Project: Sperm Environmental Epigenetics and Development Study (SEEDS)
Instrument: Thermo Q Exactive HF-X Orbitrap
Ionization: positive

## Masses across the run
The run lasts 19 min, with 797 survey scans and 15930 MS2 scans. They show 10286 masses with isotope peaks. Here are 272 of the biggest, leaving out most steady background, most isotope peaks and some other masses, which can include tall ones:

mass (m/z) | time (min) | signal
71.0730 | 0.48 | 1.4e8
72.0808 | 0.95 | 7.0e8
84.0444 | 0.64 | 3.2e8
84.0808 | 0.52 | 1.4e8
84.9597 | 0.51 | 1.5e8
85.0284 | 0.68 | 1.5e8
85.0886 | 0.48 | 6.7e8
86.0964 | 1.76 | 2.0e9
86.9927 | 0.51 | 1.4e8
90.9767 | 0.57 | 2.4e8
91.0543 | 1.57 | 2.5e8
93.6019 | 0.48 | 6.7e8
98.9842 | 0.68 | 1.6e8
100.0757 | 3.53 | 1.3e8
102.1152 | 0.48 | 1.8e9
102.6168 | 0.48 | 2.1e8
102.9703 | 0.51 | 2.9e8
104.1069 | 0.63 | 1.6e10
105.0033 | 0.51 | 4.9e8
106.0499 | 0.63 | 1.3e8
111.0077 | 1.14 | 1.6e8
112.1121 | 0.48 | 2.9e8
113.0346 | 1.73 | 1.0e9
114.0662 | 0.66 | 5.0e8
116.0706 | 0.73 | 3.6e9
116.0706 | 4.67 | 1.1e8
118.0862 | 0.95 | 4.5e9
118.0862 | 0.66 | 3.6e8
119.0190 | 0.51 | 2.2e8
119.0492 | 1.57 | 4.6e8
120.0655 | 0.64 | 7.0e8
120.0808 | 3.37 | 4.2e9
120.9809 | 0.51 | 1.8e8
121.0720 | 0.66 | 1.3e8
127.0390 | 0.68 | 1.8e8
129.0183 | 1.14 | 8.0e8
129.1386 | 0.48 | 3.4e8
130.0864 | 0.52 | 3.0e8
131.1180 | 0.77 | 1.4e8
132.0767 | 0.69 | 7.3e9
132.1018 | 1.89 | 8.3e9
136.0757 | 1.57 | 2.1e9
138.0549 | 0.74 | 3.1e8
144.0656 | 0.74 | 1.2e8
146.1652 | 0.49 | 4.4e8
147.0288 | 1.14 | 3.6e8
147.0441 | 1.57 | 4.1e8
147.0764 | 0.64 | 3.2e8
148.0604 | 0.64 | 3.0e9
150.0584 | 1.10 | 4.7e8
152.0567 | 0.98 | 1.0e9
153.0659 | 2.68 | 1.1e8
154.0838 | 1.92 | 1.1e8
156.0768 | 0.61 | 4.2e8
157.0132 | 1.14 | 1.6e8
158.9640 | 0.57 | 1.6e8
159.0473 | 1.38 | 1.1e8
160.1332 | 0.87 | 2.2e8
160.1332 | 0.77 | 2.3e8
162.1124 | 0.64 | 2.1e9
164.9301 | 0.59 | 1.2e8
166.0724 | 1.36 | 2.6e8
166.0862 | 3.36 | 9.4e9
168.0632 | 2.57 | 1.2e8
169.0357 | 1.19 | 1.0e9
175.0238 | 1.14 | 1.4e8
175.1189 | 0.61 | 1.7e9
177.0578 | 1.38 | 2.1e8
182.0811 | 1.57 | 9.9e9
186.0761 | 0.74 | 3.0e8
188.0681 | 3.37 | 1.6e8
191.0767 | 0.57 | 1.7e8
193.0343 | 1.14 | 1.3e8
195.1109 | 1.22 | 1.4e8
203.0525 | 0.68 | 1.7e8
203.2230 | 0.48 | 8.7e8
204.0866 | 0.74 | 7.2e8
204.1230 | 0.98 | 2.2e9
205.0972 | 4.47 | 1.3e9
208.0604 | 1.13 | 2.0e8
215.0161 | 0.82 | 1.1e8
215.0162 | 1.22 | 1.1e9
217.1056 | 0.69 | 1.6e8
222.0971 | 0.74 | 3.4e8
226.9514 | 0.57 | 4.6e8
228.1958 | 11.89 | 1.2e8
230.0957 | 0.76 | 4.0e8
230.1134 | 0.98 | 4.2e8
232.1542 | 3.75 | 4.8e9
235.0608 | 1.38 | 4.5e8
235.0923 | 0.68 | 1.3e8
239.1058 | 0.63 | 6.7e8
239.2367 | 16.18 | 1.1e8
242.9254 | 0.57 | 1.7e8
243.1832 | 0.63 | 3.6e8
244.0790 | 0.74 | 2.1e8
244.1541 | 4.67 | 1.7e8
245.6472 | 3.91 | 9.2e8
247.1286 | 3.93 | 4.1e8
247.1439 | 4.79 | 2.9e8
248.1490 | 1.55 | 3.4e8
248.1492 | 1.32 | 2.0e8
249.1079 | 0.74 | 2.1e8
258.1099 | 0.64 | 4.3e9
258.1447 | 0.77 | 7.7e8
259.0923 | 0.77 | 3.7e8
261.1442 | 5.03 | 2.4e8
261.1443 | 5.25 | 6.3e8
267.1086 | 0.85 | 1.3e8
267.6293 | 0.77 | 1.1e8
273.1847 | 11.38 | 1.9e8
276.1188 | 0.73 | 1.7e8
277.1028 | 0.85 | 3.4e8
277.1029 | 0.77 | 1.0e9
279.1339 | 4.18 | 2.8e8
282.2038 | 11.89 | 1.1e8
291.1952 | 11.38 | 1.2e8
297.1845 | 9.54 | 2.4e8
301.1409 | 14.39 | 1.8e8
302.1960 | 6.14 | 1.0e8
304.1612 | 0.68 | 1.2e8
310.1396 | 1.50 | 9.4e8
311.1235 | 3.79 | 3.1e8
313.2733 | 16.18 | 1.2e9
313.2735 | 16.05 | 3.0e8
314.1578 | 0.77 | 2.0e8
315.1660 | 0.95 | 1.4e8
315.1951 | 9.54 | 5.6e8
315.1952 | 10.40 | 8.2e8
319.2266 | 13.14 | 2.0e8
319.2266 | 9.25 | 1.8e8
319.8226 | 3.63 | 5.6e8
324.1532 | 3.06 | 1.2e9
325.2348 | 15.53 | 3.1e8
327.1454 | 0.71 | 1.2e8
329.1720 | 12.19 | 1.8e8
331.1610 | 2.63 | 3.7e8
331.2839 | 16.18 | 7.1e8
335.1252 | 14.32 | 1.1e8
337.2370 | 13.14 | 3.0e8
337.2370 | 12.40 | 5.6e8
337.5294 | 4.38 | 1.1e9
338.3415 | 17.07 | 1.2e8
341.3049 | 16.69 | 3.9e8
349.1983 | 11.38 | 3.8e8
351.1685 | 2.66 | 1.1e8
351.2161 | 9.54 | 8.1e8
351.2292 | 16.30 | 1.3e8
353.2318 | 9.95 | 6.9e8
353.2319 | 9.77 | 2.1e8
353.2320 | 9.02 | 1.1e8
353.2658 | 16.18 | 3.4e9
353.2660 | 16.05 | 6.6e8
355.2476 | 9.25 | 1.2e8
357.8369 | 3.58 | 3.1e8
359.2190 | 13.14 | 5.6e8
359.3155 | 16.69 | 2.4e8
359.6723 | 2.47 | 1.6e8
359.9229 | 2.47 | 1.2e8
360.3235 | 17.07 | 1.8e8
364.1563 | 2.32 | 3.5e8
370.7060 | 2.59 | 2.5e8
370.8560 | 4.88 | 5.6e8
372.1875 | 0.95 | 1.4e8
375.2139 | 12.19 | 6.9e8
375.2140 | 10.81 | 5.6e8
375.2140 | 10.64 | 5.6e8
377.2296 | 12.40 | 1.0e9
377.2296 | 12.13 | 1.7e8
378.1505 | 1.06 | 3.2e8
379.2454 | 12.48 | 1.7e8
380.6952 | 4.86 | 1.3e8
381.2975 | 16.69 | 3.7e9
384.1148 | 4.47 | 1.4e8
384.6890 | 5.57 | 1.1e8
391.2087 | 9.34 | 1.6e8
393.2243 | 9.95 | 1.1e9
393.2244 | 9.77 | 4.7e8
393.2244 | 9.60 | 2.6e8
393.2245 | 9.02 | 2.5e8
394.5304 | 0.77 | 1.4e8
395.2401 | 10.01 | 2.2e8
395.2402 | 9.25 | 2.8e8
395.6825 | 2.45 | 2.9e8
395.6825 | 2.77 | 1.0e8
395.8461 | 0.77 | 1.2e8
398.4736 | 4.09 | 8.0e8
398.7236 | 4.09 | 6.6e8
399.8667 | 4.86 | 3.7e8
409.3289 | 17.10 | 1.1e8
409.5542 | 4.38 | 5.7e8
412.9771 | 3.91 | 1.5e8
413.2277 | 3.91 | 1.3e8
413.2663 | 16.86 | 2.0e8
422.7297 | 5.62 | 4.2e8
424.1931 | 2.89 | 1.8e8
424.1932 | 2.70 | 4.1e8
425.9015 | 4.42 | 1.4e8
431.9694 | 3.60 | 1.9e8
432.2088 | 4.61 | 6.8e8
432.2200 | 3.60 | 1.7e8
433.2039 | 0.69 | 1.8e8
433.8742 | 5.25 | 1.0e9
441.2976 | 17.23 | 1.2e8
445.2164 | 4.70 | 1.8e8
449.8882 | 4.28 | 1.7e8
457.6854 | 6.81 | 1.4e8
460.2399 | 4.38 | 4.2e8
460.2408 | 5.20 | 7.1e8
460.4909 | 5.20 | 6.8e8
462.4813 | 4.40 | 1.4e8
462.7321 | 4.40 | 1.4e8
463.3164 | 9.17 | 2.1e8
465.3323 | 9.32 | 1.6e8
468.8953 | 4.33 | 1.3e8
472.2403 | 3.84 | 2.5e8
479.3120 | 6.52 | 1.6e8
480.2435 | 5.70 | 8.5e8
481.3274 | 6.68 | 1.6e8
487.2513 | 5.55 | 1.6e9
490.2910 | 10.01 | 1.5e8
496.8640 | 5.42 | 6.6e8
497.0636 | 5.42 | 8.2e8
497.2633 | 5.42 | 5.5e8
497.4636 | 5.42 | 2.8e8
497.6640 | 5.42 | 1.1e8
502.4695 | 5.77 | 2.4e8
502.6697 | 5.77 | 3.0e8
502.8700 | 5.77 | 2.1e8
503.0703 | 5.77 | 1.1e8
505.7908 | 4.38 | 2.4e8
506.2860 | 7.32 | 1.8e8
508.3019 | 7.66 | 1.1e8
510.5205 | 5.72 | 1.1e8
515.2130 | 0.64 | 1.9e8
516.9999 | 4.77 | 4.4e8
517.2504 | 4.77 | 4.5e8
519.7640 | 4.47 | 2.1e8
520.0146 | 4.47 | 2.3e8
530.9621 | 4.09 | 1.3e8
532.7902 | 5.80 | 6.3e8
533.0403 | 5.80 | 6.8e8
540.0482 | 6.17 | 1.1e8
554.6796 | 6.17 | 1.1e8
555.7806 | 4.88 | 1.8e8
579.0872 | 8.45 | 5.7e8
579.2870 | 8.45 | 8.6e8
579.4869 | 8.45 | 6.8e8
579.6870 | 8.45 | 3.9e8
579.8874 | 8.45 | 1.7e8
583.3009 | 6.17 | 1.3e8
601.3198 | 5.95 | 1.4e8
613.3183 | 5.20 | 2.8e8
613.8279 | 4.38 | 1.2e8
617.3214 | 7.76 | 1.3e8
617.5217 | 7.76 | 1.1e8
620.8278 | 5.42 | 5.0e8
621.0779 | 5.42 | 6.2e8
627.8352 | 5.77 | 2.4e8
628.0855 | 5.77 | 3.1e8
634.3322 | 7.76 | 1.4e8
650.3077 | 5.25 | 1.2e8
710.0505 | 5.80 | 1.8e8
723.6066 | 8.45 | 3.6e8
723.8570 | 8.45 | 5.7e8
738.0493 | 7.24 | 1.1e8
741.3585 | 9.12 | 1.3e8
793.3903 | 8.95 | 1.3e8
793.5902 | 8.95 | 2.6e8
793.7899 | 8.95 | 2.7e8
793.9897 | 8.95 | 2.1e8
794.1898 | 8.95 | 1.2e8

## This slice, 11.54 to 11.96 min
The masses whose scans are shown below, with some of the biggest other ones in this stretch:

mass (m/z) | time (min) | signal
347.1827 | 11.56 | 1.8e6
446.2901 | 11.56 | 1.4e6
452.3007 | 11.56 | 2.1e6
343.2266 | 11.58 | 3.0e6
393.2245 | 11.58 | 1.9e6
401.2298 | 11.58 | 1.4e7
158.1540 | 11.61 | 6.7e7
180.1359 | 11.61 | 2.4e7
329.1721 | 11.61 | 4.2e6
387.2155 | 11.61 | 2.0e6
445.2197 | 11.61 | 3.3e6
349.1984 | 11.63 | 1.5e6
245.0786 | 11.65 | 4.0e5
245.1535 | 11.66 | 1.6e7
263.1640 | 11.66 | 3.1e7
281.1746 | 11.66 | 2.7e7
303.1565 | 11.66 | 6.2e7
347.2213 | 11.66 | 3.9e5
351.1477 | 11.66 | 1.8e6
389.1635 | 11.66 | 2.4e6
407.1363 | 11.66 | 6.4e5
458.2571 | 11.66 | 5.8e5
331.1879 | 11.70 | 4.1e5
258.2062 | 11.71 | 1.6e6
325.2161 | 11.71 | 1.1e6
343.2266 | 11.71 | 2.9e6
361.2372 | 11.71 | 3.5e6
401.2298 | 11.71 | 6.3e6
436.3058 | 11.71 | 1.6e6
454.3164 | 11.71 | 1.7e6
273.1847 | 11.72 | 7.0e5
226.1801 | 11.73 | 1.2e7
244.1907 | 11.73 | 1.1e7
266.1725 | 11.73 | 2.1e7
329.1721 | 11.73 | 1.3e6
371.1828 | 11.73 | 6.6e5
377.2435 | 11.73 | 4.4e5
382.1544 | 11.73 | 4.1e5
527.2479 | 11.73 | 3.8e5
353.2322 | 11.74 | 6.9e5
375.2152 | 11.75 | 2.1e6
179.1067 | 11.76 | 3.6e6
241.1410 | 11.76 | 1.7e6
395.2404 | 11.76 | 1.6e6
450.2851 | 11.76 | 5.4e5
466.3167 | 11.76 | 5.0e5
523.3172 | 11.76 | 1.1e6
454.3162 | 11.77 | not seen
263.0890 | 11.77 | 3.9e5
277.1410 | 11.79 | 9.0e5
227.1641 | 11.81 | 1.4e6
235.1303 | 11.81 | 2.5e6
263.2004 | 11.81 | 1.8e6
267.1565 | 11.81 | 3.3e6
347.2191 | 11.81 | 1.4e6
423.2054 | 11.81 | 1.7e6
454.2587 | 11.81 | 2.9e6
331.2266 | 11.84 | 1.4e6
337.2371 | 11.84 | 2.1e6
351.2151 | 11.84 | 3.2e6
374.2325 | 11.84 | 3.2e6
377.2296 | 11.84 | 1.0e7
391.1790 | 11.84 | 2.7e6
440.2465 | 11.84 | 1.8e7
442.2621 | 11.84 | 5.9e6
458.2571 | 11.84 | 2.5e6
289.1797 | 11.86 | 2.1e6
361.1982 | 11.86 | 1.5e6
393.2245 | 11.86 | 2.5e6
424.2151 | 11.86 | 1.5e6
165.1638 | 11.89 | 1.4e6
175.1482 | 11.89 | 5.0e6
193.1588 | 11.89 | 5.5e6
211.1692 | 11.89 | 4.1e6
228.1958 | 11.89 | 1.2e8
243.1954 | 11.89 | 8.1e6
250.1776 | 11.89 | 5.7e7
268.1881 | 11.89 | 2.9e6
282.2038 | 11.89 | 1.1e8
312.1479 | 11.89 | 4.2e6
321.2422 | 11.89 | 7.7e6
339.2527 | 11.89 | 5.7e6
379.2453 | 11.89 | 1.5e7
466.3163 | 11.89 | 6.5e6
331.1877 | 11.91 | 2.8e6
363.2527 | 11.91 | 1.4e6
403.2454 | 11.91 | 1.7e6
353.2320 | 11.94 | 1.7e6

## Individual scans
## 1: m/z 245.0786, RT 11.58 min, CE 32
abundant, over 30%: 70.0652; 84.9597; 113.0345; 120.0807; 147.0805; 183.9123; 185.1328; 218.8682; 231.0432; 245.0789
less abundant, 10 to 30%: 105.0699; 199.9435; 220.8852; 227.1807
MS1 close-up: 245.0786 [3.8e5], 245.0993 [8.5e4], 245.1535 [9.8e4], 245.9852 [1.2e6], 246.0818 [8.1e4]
Fragments with one fitting formula: 113.0345 C4H5N2O2+, 105.0699 C8H9+, 70.0652 C4H8N+.

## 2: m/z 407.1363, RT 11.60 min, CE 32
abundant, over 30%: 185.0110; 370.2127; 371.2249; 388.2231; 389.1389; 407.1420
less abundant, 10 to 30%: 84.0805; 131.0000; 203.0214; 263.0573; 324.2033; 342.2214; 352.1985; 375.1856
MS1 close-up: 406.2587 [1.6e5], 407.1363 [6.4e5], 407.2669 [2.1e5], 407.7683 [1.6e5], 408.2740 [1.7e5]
Fragments with one fitting formula: 84.0805 C5H10N+.

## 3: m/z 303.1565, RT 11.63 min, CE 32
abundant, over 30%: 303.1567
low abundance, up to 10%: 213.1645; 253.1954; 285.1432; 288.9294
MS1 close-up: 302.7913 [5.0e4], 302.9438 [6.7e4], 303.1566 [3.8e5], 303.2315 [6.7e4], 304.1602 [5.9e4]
Tentative composition C16H24NaO4+. This scan alone may not settle the call.

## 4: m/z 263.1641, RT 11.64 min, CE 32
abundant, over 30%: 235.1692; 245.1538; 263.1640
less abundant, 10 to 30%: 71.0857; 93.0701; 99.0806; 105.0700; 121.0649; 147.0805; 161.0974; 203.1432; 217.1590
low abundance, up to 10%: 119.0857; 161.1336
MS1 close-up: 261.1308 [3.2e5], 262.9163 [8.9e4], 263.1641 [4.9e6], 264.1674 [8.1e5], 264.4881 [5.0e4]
Ion formula C16H23O3+; adduct and structure open.
Fragment ions:
263.1640 C16H23O3+ precursor
245.1538 C16H21O2+
235.1692 C15H23O2+
217.1590 C15H21O+
203.1432 C14H19O+
161.1336 C12H17+
147.0805 C10H11O+
121.0649 C8H9O+
119.0857 C9H11+
105.0700 C8H9+
99.0806 C6H11O+
93.0701 C7H9+
71.0857 C5H11+

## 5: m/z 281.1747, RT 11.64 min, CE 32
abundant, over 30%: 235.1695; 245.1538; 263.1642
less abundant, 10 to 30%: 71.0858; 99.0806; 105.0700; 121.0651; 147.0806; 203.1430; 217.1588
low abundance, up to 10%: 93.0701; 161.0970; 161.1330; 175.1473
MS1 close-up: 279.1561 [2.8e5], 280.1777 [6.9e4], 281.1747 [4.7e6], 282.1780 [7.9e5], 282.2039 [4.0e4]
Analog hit: 9a-hydroxy-3,4a,5-trimethyl-5,6,7,8,8a,9-hexahydro-4H-benzo[f][1]benzofuran-2-one | CC1=C2CC3(C)C(C)CCCC3CC2(O)OC1=O | [M+H]+ | delta +30.0106 | +CH2O. 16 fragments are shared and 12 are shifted. Ion C16H25O4+, neutral C16H24O4. Treat the relationship as a lead only.
Fragment ions:
263.1642 C16H23O3+
245.1538 C16H21O2+
235.1695 C15H23O2+
217.1588 C15H21O+
161.1330 C12H17+
161.0970 C11H13O+
147.0806 C10H11O+
121.0651 C8H9O+
105.0700 C8H9+
99.0806 C6H11O+
93.0701 C7H9+

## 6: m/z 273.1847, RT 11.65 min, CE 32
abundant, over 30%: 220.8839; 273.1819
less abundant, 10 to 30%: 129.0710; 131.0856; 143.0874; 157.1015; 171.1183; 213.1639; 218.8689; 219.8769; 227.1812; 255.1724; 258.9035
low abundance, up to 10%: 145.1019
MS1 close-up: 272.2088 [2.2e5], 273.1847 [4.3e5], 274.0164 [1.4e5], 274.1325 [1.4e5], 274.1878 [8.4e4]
Precursor loses C2H4O2 to 213.1639. Fragments with one fitting formula: 157.1015 C12H13+, 131.0856 C10H11+.

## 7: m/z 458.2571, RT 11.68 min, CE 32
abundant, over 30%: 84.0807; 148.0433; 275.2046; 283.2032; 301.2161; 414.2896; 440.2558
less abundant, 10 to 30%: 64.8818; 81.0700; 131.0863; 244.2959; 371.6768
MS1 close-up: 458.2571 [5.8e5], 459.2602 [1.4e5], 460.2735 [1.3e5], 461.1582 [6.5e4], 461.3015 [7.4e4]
Likely formula C23H39NO6S ([M+H]+, ion C23H40NO6S+). This scan alone may not settle the call.
Fragment ions:
301.2161 C20H29O2+
275.2046 C15H31O2S+
148.0433 C5H10NO2S+
131.0863 C10H11+
84.0807 C5H10N+
81.0700 C6H9+

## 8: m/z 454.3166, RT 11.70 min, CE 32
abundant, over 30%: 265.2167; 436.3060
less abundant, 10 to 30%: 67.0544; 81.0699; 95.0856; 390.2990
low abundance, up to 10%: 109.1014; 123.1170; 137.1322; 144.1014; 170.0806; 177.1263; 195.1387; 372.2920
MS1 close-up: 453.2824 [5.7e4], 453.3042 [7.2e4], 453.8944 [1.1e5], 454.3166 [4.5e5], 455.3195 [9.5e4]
Tentative composition C25H44NO6+.
Fragment ions:
436.3060 C25H42NO5+
265.2167 C17H29O2+
195.1387 C12H19O2+
170.0806 C8H12NO3+
144.1014 C7H14NO2+
137.1322 C10H17+
123.1170 C9H15+
109.1014 C8H13+
95.0856 C7H11+
81.0699 C6H9+
67.0544 C5H7+

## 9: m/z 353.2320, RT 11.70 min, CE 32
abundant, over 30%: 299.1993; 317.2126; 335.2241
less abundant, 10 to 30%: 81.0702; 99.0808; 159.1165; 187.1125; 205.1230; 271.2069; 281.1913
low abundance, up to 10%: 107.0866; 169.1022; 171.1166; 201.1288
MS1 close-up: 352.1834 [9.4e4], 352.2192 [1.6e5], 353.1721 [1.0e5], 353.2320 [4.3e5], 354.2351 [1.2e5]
Likely formula C20H32O5 ([M+H]+, ion C20H33O5+).

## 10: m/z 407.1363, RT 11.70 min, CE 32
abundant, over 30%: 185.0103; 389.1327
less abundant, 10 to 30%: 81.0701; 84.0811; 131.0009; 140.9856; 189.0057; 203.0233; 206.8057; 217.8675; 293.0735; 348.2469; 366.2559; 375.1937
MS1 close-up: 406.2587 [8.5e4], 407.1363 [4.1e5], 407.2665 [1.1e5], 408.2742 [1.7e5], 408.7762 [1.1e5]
Fragments with one fitting formula: 84.0811 C5H10N+, 81.0701 C6H9+.

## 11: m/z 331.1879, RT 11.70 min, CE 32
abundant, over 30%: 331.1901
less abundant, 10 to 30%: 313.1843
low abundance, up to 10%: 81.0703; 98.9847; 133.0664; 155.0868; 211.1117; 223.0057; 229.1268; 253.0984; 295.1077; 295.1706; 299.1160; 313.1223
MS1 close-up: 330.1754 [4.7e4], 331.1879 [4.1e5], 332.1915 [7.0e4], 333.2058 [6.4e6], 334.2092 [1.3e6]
Tentative composition C18H28NaO4+. This scan alone may not settle the call.

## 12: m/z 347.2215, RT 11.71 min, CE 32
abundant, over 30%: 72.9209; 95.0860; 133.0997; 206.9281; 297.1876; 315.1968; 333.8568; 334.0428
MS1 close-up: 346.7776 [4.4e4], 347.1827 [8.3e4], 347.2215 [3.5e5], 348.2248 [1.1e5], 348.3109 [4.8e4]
Ion formula C21H31O4+; adduct and structure open.

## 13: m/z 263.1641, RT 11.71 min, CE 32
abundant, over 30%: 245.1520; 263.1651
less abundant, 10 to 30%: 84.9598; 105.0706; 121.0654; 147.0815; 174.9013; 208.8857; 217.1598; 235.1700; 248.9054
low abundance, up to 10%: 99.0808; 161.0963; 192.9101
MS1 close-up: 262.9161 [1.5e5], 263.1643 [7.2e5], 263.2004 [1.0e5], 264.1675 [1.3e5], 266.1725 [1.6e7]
Elutes with scan 5, and together they fit one molecule, C16H24O4, as [M+H]+ there and [M+H-H2O]+ here. That would make the ion C16H23O3+.

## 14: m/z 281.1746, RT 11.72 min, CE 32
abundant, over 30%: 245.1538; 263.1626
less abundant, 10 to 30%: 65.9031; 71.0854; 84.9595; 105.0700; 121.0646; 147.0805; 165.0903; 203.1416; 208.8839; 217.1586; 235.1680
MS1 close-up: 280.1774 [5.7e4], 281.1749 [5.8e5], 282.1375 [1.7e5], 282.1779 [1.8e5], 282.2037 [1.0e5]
Likely formula C16H24O4 ([M+H]+, ion C16H25O4+).
Fragment ions:
245.1538 C16H21O2+
217.1586 C15H21O+
165.0903 C10H13O2+
147.0805 C10H11O+
121.0646 C8H9O+
105.0700 C8H9+
71.0854 C5H11+

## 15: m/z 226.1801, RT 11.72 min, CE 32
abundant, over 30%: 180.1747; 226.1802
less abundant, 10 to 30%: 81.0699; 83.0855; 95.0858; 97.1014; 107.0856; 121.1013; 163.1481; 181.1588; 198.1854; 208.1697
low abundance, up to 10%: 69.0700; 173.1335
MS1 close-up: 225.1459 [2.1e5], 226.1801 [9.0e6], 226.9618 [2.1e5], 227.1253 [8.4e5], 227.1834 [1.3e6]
Ion formula C13H24NO2+; adduct and structure open.
Fragment ions:
226.1802 C13H24NO2+ precursor
208.1697 C13H22NO+
198.1854 C12H24NO+
181.1588 C12H21O+
180.1747 C12H22N+
173.1335 C13H17+
163.1481 C12H19+
121.1013 C9H13+
107.0856 C8H11+
97.1014 C7H13+
95.0858 C7H11+
83.0855 C6H11+
81.0699 C6H9+
69.0700 C5H9+

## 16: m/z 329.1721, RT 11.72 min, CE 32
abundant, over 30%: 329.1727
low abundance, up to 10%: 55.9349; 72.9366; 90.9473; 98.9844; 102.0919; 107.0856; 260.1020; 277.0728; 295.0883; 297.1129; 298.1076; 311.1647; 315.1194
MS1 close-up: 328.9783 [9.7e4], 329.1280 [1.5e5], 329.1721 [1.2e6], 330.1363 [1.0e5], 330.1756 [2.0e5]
Tentative composition C18H26NaO4+. This scan alone may not settle the call.

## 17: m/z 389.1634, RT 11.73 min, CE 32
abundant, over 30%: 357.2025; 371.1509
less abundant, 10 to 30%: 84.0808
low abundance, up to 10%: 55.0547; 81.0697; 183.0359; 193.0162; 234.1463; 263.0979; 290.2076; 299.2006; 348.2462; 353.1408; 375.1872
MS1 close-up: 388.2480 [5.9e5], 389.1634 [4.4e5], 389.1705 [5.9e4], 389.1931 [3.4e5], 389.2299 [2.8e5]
Fragments with one fitting formula: 84.0808 C5H10N+, 81.0697 C6H9+. The spectrum may be mixed.

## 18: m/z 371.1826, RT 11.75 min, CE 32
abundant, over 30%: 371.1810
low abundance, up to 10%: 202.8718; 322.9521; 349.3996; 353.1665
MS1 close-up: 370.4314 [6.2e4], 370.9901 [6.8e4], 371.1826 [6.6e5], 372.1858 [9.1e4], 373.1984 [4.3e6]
Tentative composition C20H28NaO5+. This scan alone may not settle the call.

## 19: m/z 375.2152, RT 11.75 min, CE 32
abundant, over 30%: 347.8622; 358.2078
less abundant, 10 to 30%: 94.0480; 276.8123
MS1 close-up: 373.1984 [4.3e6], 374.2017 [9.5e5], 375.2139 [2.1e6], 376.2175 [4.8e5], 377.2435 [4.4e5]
Tentative composition C20H32NaO5+. This scan alone may not settle the call. Much of the strong signal is not assigned to this ion.

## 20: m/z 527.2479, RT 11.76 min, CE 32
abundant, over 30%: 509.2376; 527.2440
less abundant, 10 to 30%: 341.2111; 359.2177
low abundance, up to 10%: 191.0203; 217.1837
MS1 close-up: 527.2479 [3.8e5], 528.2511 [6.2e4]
Ranked ion formulas (unconfirmed): C28H36FN4O3S+, score 0.70; C20H40N4O10P+, score 0.26. Top candidate: [M+H]+ of C28H35FN4O3S. Under C28H36FN4O3S+: fragment formulas: 509.2376 C28H34FN4O2S+, 341.2111 C22H29O3+. Precursor loses H2O to 509.2376.

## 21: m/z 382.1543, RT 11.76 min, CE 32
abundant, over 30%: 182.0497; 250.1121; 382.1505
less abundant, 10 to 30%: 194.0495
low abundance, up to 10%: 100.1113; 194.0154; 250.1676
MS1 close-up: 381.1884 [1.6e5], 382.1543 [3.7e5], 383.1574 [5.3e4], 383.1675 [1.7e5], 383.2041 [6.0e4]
Precursor loses C5H8O4 to 250.1121.

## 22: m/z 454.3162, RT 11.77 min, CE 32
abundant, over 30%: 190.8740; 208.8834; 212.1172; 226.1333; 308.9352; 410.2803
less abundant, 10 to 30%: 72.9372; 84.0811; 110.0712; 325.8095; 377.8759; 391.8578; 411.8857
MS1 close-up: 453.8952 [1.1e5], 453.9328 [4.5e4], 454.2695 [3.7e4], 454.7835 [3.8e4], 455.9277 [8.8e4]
Fragments with one fitting formula: 110.0712 C5H8N3+, 84.0811 C5H10N+.

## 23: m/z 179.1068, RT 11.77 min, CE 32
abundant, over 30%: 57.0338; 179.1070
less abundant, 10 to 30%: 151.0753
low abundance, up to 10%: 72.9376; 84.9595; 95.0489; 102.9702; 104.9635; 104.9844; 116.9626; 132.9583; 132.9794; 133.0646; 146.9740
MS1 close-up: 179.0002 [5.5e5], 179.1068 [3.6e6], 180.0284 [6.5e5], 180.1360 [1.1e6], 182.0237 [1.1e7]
Likely formula C11H14O2 ([M+H]+, ion C11H15O2+).
Fragment ions:
179.1070 C11H15O2+ precursor
151.0753 C9H11O2+
133.0646 C9H9O+
95.0489 C6H7O+
57.0338 C3H5O+
Chance of each structure for C11H14O2 [M+H]+:
1-(4-ethoxyphenyl)propan-1-one, CCOc1ccc(C(=O)CC)cc1 19%
none of these 81%

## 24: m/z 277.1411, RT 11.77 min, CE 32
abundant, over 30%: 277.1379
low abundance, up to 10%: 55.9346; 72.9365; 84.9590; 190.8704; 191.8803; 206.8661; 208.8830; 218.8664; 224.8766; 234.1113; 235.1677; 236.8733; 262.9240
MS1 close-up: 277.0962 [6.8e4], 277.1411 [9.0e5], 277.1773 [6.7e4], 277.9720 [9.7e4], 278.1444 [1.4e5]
Likely inorganic or metal-containing ion.

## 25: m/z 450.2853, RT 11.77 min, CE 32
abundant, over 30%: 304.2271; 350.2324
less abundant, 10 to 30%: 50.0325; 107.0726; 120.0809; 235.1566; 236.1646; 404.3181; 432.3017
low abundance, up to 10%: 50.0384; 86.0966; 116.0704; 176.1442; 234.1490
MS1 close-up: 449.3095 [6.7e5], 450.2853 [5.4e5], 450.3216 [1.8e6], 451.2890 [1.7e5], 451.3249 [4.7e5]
Tentative composition C25H40NO6+. The spectrum may be mixed.
Fragment ions:
350.2324 C20H32NO4+
304.2271 C19H30NO2+
236.1646 C14H22NO2+
235.1566 C14H21NO2+•
234.1490 C14H20NO2+
176.1442 C12H18N+
120.0809 C8H10N+
116.0704 C5H10NO2+
107.0726 C7H9N+•
86.0966 C5H12N+

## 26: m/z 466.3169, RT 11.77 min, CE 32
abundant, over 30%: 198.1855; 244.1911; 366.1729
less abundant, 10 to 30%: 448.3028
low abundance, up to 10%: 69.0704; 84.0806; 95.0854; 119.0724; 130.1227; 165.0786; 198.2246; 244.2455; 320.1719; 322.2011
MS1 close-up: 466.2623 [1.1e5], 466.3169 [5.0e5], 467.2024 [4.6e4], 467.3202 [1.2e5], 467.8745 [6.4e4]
Ion formula C26H44NO6+; adduct and structure open. This scan alone may not settle the call.
Fragment ions:
322.2011 C18H28NO4+
244.1911 C13H26NO3+
198.1855 C12H24NO+
130.1227 C7H16NO+
95.0854 C7H11+
84.0806 C5H10N+
69.0704 C5H9+

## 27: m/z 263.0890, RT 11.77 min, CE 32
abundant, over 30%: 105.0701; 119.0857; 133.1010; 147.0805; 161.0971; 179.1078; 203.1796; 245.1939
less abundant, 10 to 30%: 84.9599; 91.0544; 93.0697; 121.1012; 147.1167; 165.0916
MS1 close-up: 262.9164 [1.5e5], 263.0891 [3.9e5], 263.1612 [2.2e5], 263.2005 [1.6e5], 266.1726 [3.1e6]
Likely formula C12H16O5 ([M+Na]+, ion C12H16NaO5+). This scan alone may not settle the call. The spectrum may be mixed.
Fragment ions:
165.0916 C10H13O2+
161.0971 C11H13O+
147.0805 C10H11O+
133.1010 C10H13+
121.1012 C9H13+
119.0857 C9H11+
105.0701 C8H9+
93.0697 C7H9+
91.0544 C7H7+
Chance of each structure for C12H16O5 [M+Na]+:
CMPF, CCCc1oc(CCC(=O)O)c(C(=O)O)c1C 21%
2-carboxyethyl-5-furanpentanoic acid, O=C(O)CCCCc1ccc(CCC(=O)O)o1 5%
CCCC1CC2=C(C(=O)O1)C(O)C(O)CC2=O 3%
none of these 71%

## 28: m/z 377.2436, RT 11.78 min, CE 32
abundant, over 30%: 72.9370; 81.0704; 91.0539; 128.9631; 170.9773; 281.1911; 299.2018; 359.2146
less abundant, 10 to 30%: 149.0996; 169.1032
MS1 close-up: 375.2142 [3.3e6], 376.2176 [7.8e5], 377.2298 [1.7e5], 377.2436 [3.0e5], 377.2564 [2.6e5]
Tentative composition C21H33N2O4+. This scan alone may not settle the call. The spectrum may be mixed.

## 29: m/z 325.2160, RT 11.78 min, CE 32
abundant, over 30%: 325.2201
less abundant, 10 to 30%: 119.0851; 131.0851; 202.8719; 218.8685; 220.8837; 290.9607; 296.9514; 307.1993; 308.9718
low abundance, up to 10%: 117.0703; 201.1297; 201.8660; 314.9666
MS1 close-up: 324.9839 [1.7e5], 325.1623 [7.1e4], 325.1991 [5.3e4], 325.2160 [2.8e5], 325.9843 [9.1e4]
Fragments with one fitting formula: 131.0851 C10H11+, 119.0851 C9H11+, 117.0703 C9H9+. The spectrum may be mixed.

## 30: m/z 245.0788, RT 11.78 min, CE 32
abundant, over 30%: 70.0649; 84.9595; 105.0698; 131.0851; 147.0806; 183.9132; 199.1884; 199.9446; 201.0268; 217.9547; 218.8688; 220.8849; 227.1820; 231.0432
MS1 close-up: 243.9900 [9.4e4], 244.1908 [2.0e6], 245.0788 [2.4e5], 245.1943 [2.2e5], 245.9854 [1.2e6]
Fragments with one fitting formula: 131.0851 C10H11+, 105.0698 C8H9+, 70.0649 C4H8N+. The spectrum may be mixed.

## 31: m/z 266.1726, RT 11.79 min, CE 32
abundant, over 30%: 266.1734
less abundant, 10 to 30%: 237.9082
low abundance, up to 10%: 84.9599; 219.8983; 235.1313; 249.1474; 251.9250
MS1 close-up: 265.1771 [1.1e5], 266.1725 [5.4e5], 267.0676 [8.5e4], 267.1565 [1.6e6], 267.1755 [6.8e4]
Likely inorganic or metal-containing ion. This scan alone may not settle the call.

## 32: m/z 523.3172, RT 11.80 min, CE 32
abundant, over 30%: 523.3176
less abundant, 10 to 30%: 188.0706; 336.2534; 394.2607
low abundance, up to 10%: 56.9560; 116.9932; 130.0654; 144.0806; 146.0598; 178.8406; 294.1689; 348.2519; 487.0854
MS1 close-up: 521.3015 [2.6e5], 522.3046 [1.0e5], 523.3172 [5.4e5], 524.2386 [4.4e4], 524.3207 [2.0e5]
Tentative composition C31H43N2O5+.
Fragment ions:
523.3176 C31H43N2O5+ precursor
394.2607 C25H34N2O2+•
336.2534 C20H34NO3+
188.0706 C11H10NO2+
146.0598 C9H8NO+
144.0806 C10H10N+
130.0654 C9H8N+
116.9932 C2HN2O4+

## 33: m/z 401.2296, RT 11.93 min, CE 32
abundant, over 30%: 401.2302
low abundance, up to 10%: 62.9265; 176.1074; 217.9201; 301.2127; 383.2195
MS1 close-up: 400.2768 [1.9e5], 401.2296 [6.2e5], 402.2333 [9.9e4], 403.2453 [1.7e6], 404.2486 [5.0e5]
Ion formula C22H34NaO5+; adduct and structure open.
Fragment ions:
401.2302 C22H34NaO5+ precursor
383.2195 C22H32NaO4+

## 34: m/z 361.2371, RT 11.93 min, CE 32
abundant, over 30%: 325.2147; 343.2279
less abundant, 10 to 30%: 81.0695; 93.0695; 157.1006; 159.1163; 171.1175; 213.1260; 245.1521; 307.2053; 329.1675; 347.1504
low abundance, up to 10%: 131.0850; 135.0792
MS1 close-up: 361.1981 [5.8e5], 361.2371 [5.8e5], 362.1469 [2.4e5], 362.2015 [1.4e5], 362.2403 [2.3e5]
Ion formula C22H33O4+; adduct and structure open.
Fragment ions:
343.2279 C22H31O3+
307.2053 C22H27O+
171.1175 C13H15+
159.1163 C12H15+
157.1006 C12H13+
131.0850 C10H11+
93.0695 C7H9+
81.0695 C6H9+

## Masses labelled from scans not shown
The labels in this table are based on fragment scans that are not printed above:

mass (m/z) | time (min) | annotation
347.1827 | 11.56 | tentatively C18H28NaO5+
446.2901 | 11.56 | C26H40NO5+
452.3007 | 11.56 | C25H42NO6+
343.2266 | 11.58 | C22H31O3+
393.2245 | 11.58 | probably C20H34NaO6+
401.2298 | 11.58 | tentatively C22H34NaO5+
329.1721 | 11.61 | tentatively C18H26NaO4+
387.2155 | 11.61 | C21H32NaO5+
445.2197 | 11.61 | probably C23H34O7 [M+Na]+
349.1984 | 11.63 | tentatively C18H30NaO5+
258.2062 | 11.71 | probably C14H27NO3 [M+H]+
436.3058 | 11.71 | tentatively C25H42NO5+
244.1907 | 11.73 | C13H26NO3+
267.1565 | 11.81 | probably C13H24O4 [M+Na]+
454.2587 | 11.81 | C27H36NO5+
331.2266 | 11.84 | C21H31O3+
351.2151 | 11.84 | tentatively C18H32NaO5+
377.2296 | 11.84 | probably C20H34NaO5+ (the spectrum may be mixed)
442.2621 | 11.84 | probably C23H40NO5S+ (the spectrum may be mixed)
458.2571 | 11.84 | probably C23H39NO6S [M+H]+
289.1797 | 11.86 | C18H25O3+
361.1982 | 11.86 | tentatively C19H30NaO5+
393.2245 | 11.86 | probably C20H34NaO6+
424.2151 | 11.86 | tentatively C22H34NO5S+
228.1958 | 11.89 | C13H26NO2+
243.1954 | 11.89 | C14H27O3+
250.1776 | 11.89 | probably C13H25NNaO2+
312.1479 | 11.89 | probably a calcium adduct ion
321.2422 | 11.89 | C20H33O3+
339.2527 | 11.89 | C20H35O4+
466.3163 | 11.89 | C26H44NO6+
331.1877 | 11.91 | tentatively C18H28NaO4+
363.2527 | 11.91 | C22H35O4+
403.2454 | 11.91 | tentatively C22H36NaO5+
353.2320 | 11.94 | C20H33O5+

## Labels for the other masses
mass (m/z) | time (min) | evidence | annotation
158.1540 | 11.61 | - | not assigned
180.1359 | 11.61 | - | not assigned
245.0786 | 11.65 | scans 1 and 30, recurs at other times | not assigned (perhaps background, or a peak's tail)
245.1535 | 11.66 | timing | probably [M+H-2H2O]+ of the molecule that gives 281.1746 (C16H24O4)
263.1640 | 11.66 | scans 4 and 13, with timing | probably [M+H-H2O]+ of the molecule that gives 281.1746 (C16H24O4)
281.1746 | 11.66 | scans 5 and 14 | probably C16H24O4 [M+H]+
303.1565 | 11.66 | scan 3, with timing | probably [M+Na]+ of the molecule that gives 281.1746 (C16H24O4)
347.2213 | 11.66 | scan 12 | probably C21H31O4+
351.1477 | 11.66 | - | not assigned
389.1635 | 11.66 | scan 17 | not assigned
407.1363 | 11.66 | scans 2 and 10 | not assigned
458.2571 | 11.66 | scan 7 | probably C23H39NO6S [M+H]+
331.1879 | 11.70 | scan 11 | tentatively C18H28NaO4+
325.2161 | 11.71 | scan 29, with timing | probably [M+H-2H2O]+ of the molecule that gives 361.2372 (C22H32O4)
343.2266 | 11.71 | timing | probably [M+H-H2O]+ of the molecule that gives 361.2372 (C22H32O4)
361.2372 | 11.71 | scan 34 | C22H33O4+, which with 343.2266 and 325.2161 fits [M+H]+ of C22H32O4
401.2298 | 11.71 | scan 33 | C22H34NaO5+
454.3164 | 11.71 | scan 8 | tentatively C25H44NO6+
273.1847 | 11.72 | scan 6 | not assigned
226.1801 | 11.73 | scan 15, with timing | probably [M+H-H2O]+ of the molecule that gives 244.1907 (C13H25NO3)
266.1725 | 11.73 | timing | probably [M+Na]+ of the molecule that gives 244.1907 (C13H25NO3)
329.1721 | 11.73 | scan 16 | tentatively C18H26NaO4+
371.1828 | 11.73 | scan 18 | tentatively C20H28NaO5+
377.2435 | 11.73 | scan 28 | tentatively C21H33N2O4+ (the spectrum may be mixed)
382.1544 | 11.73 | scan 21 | not assigned
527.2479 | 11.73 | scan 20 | not assigned
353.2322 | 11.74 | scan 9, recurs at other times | probably C20H32O5 [M+H]+ (perhaps background, or a peak's tail)
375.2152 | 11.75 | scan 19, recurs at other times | tentatively C20H32NaO5+ (the spectrum may be mixed) (perhaps background, or a peak's tail)
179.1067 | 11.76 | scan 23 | probably C11H14O2 [M+H]+
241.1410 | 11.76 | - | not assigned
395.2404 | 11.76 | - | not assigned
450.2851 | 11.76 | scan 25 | tentatively C25H40NO6+ (the spectrum may be mixed)
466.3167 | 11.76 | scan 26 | probably C26H44NO6+
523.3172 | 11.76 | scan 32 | tentatively C31H43N2O5+
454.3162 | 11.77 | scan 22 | not assigned
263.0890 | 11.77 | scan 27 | probably C12H16O5 [M+Na]+ (the spectrum may be mixed)
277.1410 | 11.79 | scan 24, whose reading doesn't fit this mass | not assigned
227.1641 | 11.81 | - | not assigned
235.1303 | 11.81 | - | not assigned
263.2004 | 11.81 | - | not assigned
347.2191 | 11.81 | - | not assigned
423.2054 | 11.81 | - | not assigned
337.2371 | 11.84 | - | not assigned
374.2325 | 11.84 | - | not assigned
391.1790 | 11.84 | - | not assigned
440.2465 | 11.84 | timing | probably [M+H-H2O]+ of the molecule that gives 458.2571 (C23H39NO6S)
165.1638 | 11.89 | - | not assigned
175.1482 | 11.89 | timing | probably [M+H-2H2O]+ of the molecule that gives 228.1958 (C13H22O2)
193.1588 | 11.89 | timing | probably [M+H-H2O]+ of the molecule that gives 228.1958 (C13H22O2)
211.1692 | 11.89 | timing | probably [M+H]+ of the molecule that gives 228.1958 (C13H22O2)
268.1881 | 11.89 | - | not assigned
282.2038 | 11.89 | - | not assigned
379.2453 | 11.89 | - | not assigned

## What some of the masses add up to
- At 11.66 min, 4 masses probably come from one molecule, C16H24O4: 281.1746 [M+H]+, 303.1565 [M+Na]+, 263.1640 [M+H-H2O]+ and 245.1535 [M+H-2H2O]+.
- At 11.71 min, 3 masses probably come from one molecule, C22H32O4: 361.2372 [M+H]+, 343.2266 [M+H-H2O]+ and 325.2161 [M+H-2H2O]+.
- At 11.73 min, 3 masses probably come from one molecule, C13H25NO3: 244.1907 [M+H]+, 266.1725 [M+Na]+ and 226.1801 [M+H-H2O]+.
- At 11.84 min, 2 masses probably come from one molecule, C23H39NO6S: 458.2571 [M+H]+ and 440.2465 [M+H-H2O]+.
- At 11.89 min, 4 masses probably come from one molecule, C13H22O2: 228.1958 [M+NH4]+, 211.1692 [M+H]+, 193.1588 [M+H-H2O]+ and 175.1482 [M+H-2H2O]+.